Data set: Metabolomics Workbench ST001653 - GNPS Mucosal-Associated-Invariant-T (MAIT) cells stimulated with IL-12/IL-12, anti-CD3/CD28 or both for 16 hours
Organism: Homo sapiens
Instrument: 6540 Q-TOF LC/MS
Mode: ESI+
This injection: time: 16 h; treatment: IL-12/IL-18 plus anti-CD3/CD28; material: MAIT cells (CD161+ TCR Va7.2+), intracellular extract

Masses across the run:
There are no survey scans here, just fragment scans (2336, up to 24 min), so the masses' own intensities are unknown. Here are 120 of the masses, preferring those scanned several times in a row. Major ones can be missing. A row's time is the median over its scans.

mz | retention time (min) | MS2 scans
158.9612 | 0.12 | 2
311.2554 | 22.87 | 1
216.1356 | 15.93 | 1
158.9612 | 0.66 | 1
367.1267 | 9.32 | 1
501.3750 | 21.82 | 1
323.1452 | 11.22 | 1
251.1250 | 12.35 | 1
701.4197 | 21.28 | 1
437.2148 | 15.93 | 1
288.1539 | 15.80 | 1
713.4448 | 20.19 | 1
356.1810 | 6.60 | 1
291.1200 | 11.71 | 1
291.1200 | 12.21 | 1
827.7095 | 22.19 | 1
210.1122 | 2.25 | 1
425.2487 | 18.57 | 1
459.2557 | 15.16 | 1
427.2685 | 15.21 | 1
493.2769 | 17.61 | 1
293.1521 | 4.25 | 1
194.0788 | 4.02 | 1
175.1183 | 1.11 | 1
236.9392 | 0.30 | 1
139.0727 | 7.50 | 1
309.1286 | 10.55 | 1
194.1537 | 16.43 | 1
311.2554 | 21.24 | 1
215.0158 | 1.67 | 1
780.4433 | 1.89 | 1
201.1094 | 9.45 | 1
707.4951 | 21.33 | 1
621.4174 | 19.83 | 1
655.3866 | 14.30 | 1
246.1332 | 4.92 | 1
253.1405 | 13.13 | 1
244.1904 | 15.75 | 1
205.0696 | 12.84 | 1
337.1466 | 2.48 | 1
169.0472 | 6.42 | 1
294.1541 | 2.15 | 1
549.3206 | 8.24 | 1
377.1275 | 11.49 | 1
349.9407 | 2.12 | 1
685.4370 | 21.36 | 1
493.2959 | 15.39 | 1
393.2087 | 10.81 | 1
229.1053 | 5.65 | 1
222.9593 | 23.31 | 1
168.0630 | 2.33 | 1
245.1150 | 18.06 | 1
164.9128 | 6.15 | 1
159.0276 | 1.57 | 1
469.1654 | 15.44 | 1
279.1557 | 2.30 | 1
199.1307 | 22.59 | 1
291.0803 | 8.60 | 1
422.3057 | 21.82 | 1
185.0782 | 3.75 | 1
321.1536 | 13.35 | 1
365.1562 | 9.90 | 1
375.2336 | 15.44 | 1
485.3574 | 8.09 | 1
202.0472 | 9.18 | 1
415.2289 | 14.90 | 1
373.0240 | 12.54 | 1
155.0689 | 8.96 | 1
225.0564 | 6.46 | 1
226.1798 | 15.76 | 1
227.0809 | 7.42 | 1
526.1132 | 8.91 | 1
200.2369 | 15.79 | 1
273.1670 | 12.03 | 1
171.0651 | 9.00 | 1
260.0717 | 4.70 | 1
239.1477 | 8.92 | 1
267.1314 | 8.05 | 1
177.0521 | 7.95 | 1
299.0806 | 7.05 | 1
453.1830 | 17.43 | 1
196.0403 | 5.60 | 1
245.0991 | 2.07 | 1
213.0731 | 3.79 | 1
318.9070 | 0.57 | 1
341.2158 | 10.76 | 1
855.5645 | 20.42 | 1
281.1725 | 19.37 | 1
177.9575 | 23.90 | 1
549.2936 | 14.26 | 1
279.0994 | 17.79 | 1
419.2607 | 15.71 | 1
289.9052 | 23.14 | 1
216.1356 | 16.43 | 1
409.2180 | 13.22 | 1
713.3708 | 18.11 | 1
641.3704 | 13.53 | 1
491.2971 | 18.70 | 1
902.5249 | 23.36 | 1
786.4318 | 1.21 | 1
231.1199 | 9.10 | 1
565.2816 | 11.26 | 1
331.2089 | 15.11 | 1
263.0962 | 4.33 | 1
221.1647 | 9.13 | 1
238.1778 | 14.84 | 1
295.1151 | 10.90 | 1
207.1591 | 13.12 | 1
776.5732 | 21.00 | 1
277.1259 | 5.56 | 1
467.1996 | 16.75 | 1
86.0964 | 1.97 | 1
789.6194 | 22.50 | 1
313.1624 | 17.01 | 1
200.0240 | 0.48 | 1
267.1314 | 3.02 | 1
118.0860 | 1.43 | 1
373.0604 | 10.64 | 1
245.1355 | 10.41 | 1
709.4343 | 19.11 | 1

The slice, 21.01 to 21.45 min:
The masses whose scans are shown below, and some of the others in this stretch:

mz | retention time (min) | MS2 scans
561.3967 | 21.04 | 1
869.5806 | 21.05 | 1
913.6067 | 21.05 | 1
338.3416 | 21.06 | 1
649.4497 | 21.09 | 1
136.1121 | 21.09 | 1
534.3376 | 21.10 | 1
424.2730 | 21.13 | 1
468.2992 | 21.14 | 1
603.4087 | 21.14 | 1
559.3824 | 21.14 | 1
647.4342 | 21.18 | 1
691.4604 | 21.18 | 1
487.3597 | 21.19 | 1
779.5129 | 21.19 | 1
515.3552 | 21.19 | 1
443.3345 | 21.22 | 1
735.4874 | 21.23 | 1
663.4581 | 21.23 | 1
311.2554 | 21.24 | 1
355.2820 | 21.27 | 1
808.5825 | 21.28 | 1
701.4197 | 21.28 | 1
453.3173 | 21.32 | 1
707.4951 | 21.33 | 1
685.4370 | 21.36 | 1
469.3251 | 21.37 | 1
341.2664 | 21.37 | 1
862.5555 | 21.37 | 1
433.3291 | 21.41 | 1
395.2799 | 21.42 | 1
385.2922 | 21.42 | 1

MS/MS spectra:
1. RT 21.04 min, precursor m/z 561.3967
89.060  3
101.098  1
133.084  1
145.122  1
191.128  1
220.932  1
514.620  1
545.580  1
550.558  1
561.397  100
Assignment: Tentatively Octaethylene glycol monododecyl ether, CCCCCCCCCCCCOCCOCCOCCOCCOCCOCCOCCOCCO or a related isomer (C28H58O9, [M+Na]+).

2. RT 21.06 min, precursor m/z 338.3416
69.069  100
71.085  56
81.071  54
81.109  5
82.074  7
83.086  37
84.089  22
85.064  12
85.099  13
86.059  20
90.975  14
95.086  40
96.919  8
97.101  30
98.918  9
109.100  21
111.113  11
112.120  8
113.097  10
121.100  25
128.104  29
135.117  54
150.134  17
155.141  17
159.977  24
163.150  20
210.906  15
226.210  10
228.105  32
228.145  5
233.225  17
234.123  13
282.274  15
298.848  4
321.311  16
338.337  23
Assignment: Tentatively the lipid FA 22:1 amide (C22H43NO, [M+H]+).

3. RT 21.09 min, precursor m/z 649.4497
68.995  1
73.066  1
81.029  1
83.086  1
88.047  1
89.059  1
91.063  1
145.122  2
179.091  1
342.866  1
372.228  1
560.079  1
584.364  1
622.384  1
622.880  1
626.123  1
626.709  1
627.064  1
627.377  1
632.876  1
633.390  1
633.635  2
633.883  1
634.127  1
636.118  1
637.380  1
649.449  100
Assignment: Tentative composition C32H66NaO11+. Another ion of the same compound would help confirm this.

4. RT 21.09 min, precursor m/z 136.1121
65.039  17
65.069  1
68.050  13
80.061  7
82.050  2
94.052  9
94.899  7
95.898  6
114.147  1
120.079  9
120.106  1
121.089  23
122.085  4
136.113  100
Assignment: The ion is C9H14N+.
Assigned peaks: 65.039: C5H5+ loss of C4H9N; 68.050: C4H6N+ loss of C5H8; 121.089: C8H11N+•; 136.113: C9H14N+ (precursor)

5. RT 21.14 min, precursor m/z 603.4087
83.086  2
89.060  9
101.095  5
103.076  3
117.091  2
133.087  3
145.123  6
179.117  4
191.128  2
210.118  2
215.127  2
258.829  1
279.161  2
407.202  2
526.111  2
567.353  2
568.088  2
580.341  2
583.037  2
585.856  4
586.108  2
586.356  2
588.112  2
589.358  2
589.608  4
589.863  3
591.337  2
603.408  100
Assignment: Fragments with one fitting formula: 145.123 C8H17O2+, 133.087 C6H13O3+, 117.091 C6H13O2+, 103.076 C5H11O2+, 89.060 C4H9O2+, 83.086 C6H11+. Possible markers: 133.087 (polyethylene glycol unit), 89.060 (polyethylene glycol unit). Candidate ion formulas, none certain: C32H59O10+ 0.31.

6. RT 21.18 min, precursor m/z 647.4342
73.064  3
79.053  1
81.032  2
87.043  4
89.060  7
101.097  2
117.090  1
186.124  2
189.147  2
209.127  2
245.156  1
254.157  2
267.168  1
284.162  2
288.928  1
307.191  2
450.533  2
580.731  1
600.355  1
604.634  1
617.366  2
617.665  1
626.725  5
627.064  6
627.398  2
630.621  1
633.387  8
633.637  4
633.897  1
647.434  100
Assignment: Fragments with one fitting formula: 101.097 C6H13O+, 89.060 C4H9O2+. Possible markers: 89.060 (polyethylene glycol unit).

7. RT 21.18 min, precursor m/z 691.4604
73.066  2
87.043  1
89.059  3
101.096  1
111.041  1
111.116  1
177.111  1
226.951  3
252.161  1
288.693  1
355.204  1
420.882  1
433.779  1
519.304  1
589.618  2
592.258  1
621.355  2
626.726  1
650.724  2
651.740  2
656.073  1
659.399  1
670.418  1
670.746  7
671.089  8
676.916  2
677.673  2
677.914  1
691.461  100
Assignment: Fragments with one fitting formula: 111.116 C8H15+, 101.096 C6H13O+, 89.059 C4H9O2+, 87.043 C4H7O2+, 73.066 C4H9O+. Possible markers: 89.059 (polyethylene glycol unit).

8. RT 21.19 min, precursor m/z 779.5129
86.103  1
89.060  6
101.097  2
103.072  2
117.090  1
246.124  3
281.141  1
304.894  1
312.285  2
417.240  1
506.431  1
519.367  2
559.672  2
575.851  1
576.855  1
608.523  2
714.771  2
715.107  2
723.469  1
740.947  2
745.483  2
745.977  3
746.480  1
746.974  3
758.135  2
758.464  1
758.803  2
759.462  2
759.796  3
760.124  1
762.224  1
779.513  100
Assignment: Fragments with one fitting formula: 101.097 C6H13O+, 89.060 C4H9O2+. Possible markers: 89.060 (polyethylene glycol unit).

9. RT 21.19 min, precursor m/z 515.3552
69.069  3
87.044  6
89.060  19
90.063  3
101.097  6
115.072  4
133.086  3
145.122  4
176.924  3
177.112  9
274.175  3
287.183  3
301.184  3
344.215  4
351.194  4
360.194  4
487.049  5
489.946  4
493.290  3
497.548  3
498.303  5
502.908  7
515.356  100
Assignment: Fragments with one fitting formula: 133.086 C6H13O3+, 101.097 C6H13O+, 89.060 C4H9O2+, 87.044 C4H7O2+. Possible markers: 133.086 (polyethylene glycol unit), 89.060 (polyethylene glycol unit).

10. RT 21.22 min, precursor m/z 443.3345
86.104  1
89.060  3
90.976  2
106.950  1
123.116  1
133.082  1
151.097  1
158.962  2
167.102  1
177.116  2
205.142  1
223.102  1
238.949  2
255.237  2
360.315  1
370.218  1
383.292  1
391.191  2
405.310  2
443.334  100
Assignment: Fragments with one fitting formula: 123.116 C9H15+, 89.060 C4H9O2+. Possible markers: 89.060 (polyethylene glycol unit).

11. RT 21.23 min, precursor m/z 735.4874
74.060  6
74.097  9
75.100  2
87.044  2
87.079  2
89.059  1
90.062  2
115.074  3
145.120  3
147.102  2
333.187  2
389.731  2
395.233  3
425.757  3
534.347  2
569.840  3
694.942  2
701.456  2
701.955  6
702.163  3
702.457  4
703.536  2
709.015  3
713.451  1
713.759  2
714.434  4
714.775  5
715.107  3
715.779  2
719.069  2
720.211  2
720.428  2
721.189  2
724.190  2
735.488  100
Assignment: Fragments with one fitting formula: 147.102 C7H15O3+, 89.059 C4H9O2+, 87.044 C4H7O2+, 74.097 C4H12N+, 74.060 C3H8NO+. Possible markers: 89.059 (polyethylene glycol unit).

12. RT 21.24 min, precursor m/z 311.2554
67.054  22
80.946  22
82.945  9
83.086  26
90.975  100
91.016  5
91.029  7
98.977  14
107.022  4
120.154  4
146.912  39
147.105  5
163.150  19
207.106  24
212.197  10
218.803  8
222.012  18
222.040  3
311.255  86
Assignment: Fragments with one fitting formula: 91.029 C5H3N2+, 83.086 C6H11+, 67.054 C5H7+.

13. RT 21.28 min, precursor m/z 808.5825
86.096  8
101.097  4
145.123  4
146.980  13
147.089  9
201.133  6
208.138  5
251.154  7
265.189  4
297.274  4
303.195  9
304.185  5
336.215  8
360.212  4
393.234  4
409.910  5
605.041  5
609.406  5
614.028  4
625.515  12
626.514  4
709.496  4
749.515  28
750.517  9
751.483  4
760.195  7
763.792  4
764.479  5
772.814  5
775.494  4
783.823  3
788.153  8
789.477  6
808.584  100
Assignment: Tentative composition C44H84NNaO8P+.

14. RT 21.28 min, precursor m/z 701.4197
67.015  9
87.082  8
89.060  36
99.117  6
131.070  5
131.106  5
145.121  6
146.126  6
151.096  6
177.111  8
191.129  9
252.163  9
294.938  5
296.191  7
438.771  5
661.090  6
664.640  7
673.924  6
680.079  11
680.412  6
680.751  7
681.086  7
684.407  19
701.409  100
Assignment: Fragments with one fitting formula: 99.117 C7H15+, 89.060 C4H9O2+. Possible markers: 89.060 (polyethylene glycol unit).

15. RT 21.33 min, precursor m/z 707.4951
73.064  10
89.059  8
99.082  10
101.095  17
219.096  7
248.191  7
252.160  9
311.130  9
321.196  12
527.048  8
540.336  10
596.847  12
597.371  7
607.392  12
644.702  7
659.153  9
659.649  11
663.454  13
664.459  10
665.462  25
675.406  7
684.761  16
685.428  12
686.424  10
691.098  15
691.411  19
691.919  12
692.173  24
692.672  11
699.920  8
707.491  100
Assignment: Tentative composition C35H72NaO12+. Another ion of the same compound would help confirm this. Some main peaks are unassigned, so the spectrum may be mixed.

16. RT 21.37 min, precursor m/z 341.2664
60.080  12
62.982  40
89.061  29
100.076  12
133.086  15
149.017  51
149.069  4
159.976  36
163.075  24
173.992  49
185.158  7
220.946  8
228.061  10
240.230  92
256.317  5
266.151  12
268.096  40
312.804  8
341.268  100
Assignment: Fragments with one fitting formula: 100.076 C5H10NO+, 60.080 C3H10N+.

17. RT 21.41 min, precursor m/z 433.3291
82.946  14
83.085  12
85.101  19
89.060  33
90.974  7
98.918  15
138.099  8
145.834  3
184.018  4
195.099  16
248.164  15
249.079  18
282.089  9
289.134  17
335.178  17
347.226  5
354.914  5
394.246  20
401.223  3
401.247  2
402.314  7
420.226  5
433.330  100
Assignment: Fragments with one fitting formula: 89.060 C4H9O2+, 85.101 C6H13+, 83.085 C6H11+. Possible markers: 89.060 (polyethylene glycol unit).

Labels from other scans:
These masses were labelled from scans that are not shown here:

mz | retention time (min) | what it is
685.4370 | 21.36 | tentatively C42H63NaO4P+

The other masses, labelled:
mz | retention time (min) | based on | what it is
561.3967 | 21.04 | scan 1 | tentatively Octaethylene glycol monododecyl ether or an isomer, C28H58O9 [M+Na]+, usually a lab contaminant
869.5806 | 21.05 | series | probably an ethoxylated polymer, one of a series with steps of C2H4O
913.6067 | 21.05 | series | probably an ethoxylated polymer, one of a series with steps of C2H4O
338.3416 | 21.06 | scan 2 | tentatively FA 22:1 amide, C22H43NO [M+H]+, usually a lab contaminant
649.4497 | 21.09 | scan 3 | tentatively C32H66NaO11+
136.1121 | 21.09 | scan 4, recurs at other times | C9H14N+ (perhaps background, or a peak's tail)
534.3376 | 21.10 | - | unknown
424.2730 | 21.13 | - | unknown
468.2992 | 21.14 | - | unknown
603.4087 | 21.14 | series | probably an ethoxylated polymer, one of a series with steps of C2H4O
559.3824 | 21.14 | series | probably an ethoxylated polymer, one of a series with steps of C2H4O
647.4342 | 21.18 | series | probably an ethoxylated polymer, one of a series with steps of C2H4O
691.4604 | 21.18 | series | probably an ethoxylated polymer, one of a series with steps of C2H4O
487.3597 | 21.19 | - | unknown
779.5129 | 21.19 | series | probably an ethoxylated polymer, one of a series with steps of C2H4O
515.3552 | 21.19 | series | probably an ethoxylated polymer, one of a series with steps of C2H4O
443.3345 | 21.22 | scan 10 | unknown
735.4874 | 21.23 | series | probably an ethoxylated polymer, one of a series with steps of C2H4O
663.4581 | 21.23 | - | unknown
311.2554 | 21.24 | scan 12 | unknown
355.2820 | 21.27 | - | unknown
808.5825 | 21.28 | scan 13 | tentatively C44H84NNaO8P+
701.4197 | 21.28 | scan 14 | unknown
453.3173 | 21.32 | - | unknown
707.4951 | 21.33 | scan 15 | tentatively C35H72NaO12+ (the spectrum may be mixed)
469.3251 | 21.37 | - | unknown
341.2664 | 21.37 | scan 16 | unknown
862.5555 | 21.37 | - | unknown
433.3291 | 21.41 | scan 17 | unknown
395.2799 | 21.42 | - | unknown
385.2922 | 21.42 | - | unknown